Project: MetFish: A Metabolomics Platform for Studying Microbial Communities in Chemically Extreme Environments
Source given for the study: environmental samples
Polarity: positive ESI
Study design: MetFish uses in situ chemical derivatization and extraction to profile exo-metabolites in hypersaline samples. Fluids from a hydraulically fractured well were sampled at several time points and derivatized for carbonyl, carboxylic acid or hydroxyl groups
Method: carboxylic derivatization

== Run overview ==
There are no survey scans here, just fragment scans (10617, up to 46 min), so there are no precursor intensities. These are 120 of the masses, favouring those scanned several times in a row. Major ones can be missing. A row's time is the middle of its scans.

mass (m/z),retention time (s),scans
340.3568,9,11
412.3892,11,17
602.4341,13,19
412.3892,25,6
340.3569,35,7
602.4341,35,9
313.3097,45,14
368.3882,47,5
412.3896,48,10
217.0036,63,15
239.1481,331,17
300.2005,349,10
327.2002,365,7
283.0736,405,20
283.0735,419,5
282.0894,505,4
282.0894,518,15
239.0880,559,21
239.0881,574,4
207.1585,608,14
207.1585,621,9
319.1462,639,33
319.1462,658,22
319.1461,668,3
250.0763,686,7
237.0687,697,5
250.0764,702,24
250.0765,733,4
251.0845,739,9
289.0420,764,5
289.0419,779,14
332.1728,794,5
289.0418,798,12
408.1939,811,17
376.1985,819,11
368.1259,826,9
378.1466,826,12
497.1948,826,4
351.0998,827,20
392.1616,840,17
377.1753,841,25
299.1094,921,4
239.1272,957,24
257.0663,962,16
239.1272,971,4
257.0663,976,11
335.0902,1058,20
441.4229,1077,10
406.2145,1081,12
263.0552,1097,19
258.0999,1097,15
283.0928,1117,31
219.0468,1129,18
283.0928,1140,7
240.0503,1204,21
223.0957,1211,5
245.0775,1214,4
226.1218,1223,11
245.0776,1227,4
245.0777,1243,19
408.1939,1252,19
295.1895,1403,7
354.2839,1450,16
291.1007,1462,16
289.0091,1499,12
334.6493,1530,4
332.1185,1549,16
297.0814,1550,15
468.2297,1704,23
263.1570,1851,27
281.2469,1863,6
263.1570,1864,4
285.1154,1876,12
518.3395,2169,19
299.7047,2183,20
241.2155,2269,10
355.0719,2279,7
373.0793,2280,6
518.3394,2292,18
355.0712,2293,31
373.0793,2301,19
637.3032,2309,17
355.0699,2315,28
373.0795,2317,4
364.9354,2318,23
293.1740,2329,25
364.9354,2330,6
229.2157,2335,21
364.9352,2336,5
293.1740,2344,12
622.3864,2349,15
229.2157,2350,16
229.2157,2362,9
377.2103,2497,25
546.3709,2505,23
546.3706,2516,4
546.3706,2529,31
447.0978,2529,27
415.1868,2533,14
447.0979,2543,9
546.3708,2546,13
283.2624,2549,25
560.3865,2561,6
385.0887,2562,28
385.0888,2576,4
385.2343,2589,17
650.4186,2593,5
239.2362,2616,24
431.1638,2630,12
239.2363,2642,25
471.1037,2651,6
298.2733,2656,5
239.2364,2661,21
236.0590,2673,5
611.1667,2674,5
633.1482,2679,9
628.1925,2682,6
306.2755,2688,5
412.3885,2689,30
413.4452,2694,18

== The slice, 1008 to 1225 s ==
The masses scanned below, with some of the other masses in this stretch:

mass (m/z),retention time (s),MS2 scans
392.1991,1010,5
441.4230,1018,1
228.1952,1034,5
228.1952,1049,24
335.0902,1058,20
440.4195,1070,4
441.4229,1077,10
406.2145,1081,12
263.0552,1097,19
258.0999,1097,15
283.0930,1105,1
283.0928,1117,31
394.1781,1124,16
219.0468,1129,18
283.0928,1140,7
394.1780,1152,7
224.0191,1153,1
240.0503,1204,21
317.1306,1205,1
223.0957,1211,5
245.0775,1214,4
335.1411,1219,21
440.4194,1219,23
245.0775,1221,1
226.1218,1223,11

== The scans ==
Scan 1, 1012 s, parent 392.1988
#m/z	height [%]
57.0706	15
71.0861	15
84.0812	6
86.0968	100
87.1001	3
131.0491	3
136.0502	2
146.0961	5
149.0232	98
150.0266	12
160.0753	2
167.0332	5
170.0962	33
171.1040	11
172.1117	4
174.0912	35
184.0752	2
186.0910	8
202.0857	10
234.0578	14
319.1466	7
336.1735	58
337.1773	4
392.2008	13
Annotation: Ion C20H30N3O3S+, likely [M+H]+ of C20H29N3O3S; structure open. Confidence 0.95. Class: Naphthalenes.
Peak formulas, by exact mass:
57.0706 = C4H9+
71.0861 = C5H11+
84.0812 = C5H10N+
86.0968 = C5H12N+
146.0961 = C10H12N+
149.0232 = C8H5O3+
170.0962 = C12H12N+
171.1040 = C12H13N+•
172.1117 = C12H14N+
174.0912 = C11H12NO+
186.0910 = C12H12NO+
202.0857 = C12H12NO2+
234.0578 = C12H12NO2S+
336.1735 = C17H26N3O2S+
392.2008 = precursor
Candidates for C20H29N3O3S [M+H]+, with the chance of each:
CCC(=O)NCCCCCNS(=O)(=O)c1cccc2c(N(C)C)cccc12 (in silico): 0.21
something else: 0.79

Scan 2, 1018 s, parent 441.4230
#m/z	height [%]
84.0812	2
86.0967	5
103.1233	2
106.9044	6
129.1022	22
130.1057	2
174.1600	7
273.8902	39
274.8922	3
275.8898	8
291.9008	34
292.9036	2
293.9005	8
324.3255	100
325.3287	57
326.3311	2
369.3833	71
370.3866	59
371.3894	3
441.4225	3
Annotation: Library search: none. No confident formula. By mass alone: 174.1600 C8H20N3O+, 129.1022 C6H13N2O+.

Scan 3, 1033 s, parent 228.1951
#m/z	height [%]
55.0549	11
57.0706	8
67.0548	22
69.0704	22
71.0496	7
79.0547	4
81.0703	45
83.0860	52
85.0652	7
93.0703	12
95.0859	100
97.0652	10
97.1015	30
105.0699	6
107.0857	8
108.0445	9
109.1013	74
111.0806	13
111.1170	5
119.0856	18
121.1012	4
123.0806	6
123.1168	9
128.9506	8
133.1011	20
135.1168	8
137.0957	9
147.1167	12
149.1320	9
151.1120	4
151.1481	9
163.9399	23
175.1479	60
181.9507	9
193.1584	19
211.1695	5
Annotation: Composition C13H26NO2+; not identified further. Confidence 1.00. Class: Fatty Acyls.
Peak formulas, by exact mass:
55.0549 = C4H7+
57.0706 = C4H9+
67.0548 = C5H7+
69.0704 = C5H9+
71.0496 = C4H7O+
79.0547 = C6H7+
81.0703 = C6H9+
83.0860 = C6H11+
85.0652 = C5H9O+
93.0703 = C7H9+
95.0859 = C7H11+
97.0652 = C6H9O+
97.1015 = C7H13+
105.0699 = C8H9+
107.0857 = C8H11+
109.1013 = C8H13+
111.0806 = C7H11O+
111.1170 = C8H15+
119.0856 = C9H11+
121.1012 = C9H13+
123.0806 = C8H11O+
123.1168 = C9H15+
133.1011 = C10H13+
135.1168 = C10H15+
147.1167 = C11H15+
149.1320 = C11H17+
151.1120 = C10H15O+
151.1481 = C11H19+
175.1479 = C13H19+
193.1584 = C13H21O+
211.1695 = C13H23O2+

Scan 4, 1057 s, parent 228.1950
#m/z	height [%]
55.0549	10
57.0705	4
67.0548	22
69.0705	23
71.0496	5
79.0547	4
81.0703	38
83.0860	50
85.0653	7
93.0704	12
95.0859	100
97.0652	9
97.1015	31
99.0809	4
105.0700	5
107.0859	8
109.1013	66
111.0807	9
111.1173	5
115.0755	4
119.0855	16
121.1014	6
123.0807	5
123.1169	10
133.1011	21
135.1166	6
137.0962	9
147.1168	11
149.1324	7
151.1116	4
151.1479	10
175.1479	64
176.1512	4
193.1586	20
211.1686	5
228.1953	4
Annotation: Composition C13H26NO2+; not identified further. Confidence 1.00.
Peak formulas, by exact mass:
55.0549 = C4H7+
67.0548 = C5H7+
69.0705 = C5H9+
71.0496 = C4H7O+
81.0703 = C6H9+
83.0860 = C6H11+
85.0653 = C5H9O+
93.0704 = C7H9+
95.0859 = C7H11+
97.0652 = C6H9O+
97.1015 = C7H13+
99.0809 = C6H11O+
105.0700 = C8H9+
107.0859 = C8H11+
109.1013 = C8H13+
111.0807 = C7H11O+
111.1173 = C8H15+
119.0855 = C9H11+
121.1014 = C9H13+
123.0807 = C8H11O+
123.1169 = C9H15+
133.1011 = C10H13+
135.1166 = C10H15+
147.1168 = C11H15+
149.1324 = C11H17+
151.1479 = C11H19+
175.1479 = C13H19+
193.1586 = C13H21O+
228.1953 = precursor

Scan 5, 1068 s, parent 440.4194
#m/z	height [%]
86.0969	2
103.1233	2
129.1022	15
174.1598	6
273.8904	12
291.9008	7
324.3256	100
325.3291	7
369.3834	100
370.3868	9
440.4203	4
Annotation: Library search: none. Formula candidates: C26H54N3O2+ 0.78. Top candidate: [M+H]+ of C26H53N3O2. Assuming C26H54N3O2+: assigned ions: 369.3834 C23H49N2O+, 324.3256 C21H42NO+, 174.1598 C8H20N3O+, 129.1022 C6H13N2O+.

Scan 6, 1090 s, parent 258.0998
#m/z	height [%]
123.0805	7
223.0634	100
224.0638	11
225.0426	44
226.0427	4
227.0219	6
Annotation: Reads as siloxane background ion. Confidence 0.95.

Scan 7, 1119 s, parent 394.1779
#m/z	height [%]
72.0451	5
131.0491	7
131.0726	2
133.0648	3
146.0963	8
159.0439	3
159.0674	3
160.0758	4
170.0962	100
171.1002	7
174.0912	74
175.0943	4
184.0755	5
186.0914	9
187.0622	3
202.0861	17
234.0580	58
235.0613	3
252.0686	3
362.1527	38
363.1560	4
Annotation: Ion C19H28N3O4S+, likely [M+H]+ of C19H27N3O4S; structure open. Confidence 0.92.
Peak formulas, by exact mass:
72.0451 = C3H6NO+
131.0491 = C9H7O+
146.0963 = C10H12N+
170.0962 = C12H12N+
174.0912 = C11H12NO+
186.0914 = C12H12NO+
202.0861 = C12H12NO2+
234.0580 = C12H12NO2S+
362.1527 = C18H24N3O3S+
Candidates for C19H27N3O4S [M+H]+, with the chance of each:
COC(=O)NCCCCCNS(=O)(=O)c1cccc2c(N(C)C)cccc12 (in silico): 0.13
something else: 0.87

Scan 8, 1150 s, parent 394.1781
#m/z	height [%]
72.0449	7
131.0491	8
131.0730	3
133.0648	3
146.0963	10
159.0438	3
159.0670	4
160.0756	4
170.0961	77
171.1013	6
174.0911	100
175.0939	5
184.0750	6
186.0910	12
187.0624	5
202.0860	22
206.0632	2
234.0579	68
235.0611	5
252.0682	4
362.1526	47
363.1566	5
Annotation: Ion C19H28N3O4S+, likely [M+H]+ of C19H27N3O4S; structure open. Confidence 0.91.
Peak formulas, by exact mass:
72.0449 = C3H6NO+
131.0491 = C9H7O+
146.0963 = C10H12N+
160.0756 = C10H10NO+
170.0961 = C12H12N+
174.0911 = C11H12NO+
184.0750 = C4H14N3O3S+
186.0910 = C12H12NO+
202.0860 = C12H12NO2+
234.0579 = C12H12NO2S+
362.1526 = C18H24N3O3S+
Candidates for C19H27N3O4S [M+H]+, with the chance of each:
COC(=O)NCCCCCNS(=O)(=O)c1cccc2c(N(C)C)cccc12 (in silico): 0.13
something else: 0.87

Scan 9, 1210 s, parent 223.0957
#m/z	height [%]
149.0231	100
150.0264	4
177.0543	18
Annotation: [M+H]+ of C12H14O4; probably Diethyl phthalate, CCOC(=O)c1ccccc1C(=O)OCC or a near isomer. Confidence 0.71.
Peak formulas, by exact mass:
149.0231 = C8H5O3+
177.0543 = C10H9O3+
Candidates for C12H14O4 [M+H]+, with the chance of each:
Diethyl phthalate, CCOC(=O)c1ccccc1C(=O)OCC: 0.43
something else: 0.57

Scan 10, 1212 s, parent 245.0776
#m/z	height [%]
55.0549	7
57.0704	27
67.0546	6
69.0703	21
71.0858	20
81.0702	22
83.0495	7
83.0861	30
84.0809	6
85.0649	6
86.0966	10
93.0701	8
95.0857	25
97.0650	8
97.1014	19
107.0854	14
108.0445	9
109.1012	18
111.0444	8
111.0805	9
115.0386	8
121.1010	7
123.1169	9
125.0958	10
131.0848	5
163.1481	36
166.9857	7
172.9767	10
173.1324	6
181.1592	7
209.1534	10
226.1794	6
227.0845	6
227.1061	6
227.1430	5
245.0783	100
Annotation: Elutes with scan 9, and the two masses fit one molecule, C12H14O4, as [M+H]+ there and [M+Na]+ here. Without that clue: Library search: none. No confident formula. By mass alone: 121.1010 C9H13+, 111.0805 C7H11O+, 111.0444 C6H7O2+, 109.1012 C8H13+, 108.0445 C6H6NO+, 107.0854 C8H11+, 97.0650 C6H9O+, 95.0857 C7H11+, 93.0701 C7H9+, 86.0966 C5H12N+, 85.0649 C5H9O+, 84.0809 C5H10N+, 83.0861 C6H11+, 83.0495 C5H7O+, 81.0702 C6H9+, 71.0858 C5H11+, 69.0703 C5H9+, 67.0546 C5H7+, 57.0704 C4H9+, 55.0549 C4H7+. Commonly read as 86.0966 (leucine or isoleucine immonium), 84.0809 (lysine or pipecolate immonium), though other structures fit.

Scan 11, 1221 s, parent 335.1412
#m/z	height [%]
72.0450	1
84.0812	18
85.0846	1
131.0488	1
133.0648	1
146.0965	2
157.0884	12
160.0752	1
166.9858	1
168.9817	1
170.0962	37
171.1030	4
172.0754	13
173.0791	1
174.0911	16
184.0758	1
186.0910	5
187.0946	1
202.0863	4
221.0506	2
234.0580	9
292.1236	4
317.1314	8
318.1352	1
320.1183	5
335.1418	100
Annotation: [M+H]+ of C17H22N2O3S; a weak lead is 1-[5-(dimethylamino)naphthalen-1-yl]sulfonylpiperidin-3-ol, CN(C)c1cccc2c(S(=O)(=O)N3CCCC(O)C3)cccc12 or something close to it. Confidence 0.52. Class: Naphthalenes.
Peak formulas, by exact mass:
84.0812 = C5H10N+
146.0965 = C10H12N+
157.0884 = C11H11N+•
170.0962 = C12H12N+
172.0754 = C11H10NO+
174.0911 = C11H12NO+
186.0910 = C12H12NO+
202.0863 = C12H12NO2+
234.0580 = C12H12NO2S+
292.1236 = C15H20N2O2S+•
317.1314 = C17H21N2O2S+
335.1418 = precursor
Candidates for C17H22N2O3S [M+H]+, with the chance of each:
1-[5-(dimethylamino)naphthalen-1-yl]sulfonylpiperidin-3-ol, CN(C)c1cccc2c(S(=O)(=O)N3CCCC(O)C3)cccc12: 0.41
1-[5-(dimethylamino)naphthalen-1-yl]sulfonylpiperidin-4-ol, CN(C)c1cccc2c(S(=O)(=O)N3CCC(O)CC3)cccc12: 0.17
CN(C)c1cccc2c(S(=O)(=O)N3CCCC3CO)cccc12: 0.04
something else: 0.38

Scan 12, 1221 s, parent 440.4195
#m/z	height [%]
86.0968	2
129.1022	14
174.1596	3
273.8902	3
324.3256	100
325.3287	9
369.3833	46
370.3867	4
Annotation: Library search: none. Formula candidates: C26H54N3O2+ 0.84. Top candidate: [M+H]+ of C26H53N3O2. Assuming C26H54N3O2+: assigned ions: 369.3833 C23H49N2O+, 324.3256 C21H42NO+, 129.1022 C6H13N2O+.

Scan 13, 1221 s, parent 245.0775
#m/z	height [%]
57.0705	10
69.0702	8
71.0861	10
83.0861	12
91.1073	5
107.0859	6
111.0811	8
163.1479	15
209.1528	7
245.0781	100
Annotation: Best ion formula, uncertain: C12H14NaO4+. A better scan would help confirm this. Confidence 0.88.
Peak formulas, by exact mass:
57.0705 = C4H9+
69.0702 = C5H9+
71.0861 = C5H11+
83.0861 = C6H11+
107.0859 = C8H11+
111.0811 = C7H11O+
245.0781 = precursor

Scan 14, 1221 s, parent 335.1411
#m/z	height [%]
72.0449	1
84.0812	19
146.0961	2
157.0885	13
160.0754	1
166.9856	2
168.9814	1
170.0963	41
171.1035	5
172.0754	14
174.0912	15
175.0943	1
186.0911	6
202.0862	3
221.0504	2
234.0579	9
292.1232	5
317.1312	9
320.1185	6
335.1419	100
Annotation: [M+H]+ of C17H22N2O3S; a weak lead is 1-[5-(dimethylamino)naphthalen-1-yl]sulfonylpiperidin-3-ol, CN(C)c1cccc2c(S(=O)(=O)N3CCCC(O)C3)cccc12 or something close to it. Confidence 0.52.
Peak formulas, by exact mass:
84.0812 = C5H10N+
146.0961 = C10H12N+
157.0885 = C11H11N+•
170.0963 = C12H12N+
172.0754 = C11H10NO+
174.0912 = C11H12NO+
186.0911 = C12H12NO+
202.0862 = C12H12NO2+
234.0579 = C12H12NO2S+
320.1185 = C16H20N2O3S+•
335.1419 = precursor
Candidates for C17H22N2O3S [M+H]+, with the chance of each:
1-[5-(dimethylamino)naphthalen-1-yl]sulfonylpiperidin-3-ol, CN(C)c1cccc2c(S(=O)(=O)N3CCCC(O)C3)cccc12: 0.41
1-[5-(dimethylamino)naphthalen-1-yl]sulfonylpiperidin-4-ol, CN(C)c1cccc2c(S(=O)(=O)N3CCC(O)CC3)cccc12: 0.17
CN(C)c1cccc2c(S(=O)(=O)N3CCCC3CO)cccc12: 0.04
something else: 0.38

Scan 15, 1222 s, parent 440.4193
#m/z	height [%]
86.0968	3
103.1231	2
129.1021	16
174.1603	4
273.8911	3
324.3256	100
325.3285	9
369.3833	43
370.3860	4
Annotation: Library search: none. Formula candidates: C26H54N3O2+ 0.80. Top candidate: [M+H]+ of C26H53N3O2. Assuming C26H54N3O2+: fragments: 369.3833 C23H49N2O+, 324.3256 C21H42NO+, 174.1603 C8H20N3O+, 129.1021 C6H13N2O+.

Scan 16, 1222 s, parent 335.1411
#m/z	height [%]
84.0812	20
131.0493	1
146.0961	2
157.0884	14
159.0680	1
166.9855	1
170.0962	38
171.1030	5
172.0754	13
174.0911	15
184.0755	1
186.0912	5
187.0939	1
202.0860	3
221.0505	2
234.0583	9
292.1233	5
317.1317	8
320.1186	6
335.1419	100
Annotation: [M+H]+ of C17H22N2O3S; a weak lead is 1-[5-(dimethylamino)naphthalen-1-yl]sulfonylpiperidin-3-ol, CN(C)c1cccc2c(S(=O)(=O)N3CCCC(O)C3)cccc12 or something close to it. Confidence 0.52. Class: Naphthalenes.
Peak formulas, by exact mass:
84.0812 = C5H10N+
146.0961 = C10H12N+
157.0884 = C11H11N+•
170.0962 = C12H12N+
172.0754 = C11H10NO+
174.0911 = C11H12NO+
186.0912 = C12H12NO+
202.0860 = C12H12NO2+
234.0583 = C12H12NO2S+
317.1317 = C17H21N2O2S+
320.1186 = C16H20N2O3S+•
335.1419 = precursor
Candidates for C17H22N2O3S [M+H]+, with the chance of each:
1-[5-(dimethylamino)naphthalen-1-yl]sulfonylpiperidin-3-ol, CN(C)c1cccc2c(S(=O)(=O)N3CCCC(O)C3)cccc12: 0.41
1-[5-(dimethylamino)naphthalen-1-yl]sulfonylpiperidin-4-ol, CN(C)c1cccc2c(S(=O)(=O)N3CCC(O)CC3)cccc12: 0.17
CN(C)c1cccc2c(S(=O)(=O)N3CCCC3CO)cccc12: 0.04
something else: 0.38

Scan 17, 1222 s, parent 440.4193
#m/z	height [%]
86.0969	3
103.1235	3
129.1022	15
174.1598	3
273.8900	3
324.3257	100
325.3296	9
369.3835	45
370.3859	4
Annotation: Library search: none. Formula candidates: C26H54N3O2+ 0.81. Top candidate: [M+H]+ of C26H53N3O2. Assuming C26H54N3O2+: fragments: 369.3835 C23H49N2O+, 324.3257 C21H42NO+, 129.1022 C6H13N2O+.

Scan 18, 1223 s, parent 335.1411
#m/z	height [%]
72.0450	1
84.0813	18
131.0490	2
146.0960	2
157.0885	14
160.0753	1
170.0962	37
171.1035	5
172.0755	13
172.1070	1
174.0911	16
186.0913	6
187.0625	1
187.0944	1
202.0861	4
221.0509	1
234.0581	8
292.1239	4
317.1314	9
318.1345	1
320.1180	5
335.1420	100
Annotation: [M+H]+ of C17H22N2O3S; a weak lead is 1-[5-(dimethylamino)naphthalen-1-yl]sulfonylpiperidin-3-ol, CN(C)c1cccc2c(S(=O)(=O)N3CCCC(O)C3)cccc12 or something close to it. Confidence 0.52.
Peak formulas, by exact mass:
84.0813 = C5H10N+
131.0490 = C9H7O+
146.0960 = C10H12N+
157.0885 = C11H11N+•
170.0962 = C12H12N+
172.0755 = C11H10NO+
174.0911 = C11H12NO+
186.0913 = C12H12NO+
202.0861 = C12H12NO2+
234.0581 = C12H12NO2S+
292.1239 = C15H20N2O2S+•
317.1314 = C17H21N2O2S+
335.1420 = precursor
Candidates for C17H22N2O3S [M+H]+, with the chance of each:
1-[5-(dimethylamino)naphthalen-1-yl]sulfonylpiperidin-3-ol, CN(C)c1cccc2c(S(=O)(=O)N3CCCC(O)C3)cccc12: 0.41
1-[5-(dimethylamino)naphthalen-1-yl]sulfonylpiperidin-4-ol, CN(C)c1cccc2c(S(=O)(=O)N3CCC(O)CC3)cccc12: 0.17
CN(C)c1cccc2c(S(=O)(=O)N3CCCC3CO)cccc12: 0.04
something else: 0.38

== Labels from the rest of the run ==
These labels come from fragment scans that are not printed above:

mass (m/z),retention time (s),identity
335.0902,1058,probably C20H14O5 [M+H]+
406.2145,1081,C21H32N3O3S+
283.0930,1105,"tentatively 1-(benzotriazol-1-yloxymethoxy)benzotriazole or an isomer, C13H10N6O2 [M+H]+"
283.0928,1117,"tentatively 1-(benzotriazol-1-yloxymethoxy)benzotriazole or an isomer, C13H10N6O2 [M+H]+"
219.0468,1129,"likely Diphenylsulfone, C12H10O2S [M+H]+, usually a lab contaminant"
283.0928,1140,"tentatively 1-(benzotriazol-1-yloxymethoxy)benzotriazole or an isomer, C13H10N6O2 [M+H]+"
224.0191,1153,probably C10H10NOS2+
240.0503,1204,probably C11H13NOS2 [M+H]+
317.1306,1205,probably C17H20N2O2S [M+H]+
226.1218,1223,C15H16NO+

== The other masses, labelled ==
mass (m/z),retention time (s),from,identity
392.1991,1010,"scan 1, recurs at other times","probably C20H29N3O3S [M+H]+ (perhaps background, or a peak's tail)"
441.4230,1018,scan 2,unknown
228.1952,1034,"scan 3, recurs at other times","C13H26NO2+ (perhaps background, or a peak's tail)"
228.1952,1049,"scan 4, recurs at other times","C13H26NO2+ (perhaps background, or a peak's tail)"
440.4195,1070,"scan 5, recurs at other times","unknown (perhaps background, or a peak's tail)"
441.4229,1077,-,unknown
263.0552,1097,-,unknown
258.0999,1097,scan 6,probably a siloxane background ion
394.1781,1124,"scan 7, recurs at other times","probably C19H27N3O4S [M+H]+ (perhaps background, or a peak's tail)"
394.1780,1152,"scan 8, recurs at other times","probably C19H27N3O4S [M+H]+ (perhaps background, or a peak's tail)"
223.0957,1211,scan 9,"likely Diethyl phthalate or an isomer, C12H14O4 [M+H]+, usually a lab contaminant"
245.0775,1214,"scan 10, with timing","probably [M+Na]+ of the molecule that gives 223.0957 (likely Diethyl phthalate or an isomer), usually a lab contaminant"
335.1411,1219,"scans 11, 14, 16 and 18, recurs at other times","tentatively 1-[5-(dimethylamino)naphthalen-1-yl]sulfonylpiperidin-3-ol or an isomer, C17H22N2O3S [M+H]+ (perhaps background, or a peak's tail)"
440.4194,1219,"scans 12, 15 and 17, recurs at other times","unknown (perhaps background, or a peak's tail)"
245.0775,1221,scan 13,tentatively C12H14NaO4+

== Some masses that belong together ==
- At 1211 s, 2 masses probably come from one molecule, likely Diethyl phthalate or an isomer (C12H14O4), usually a lab contaminant: 223.0957 [M+H]+ and 245.0775 [M+Na]+.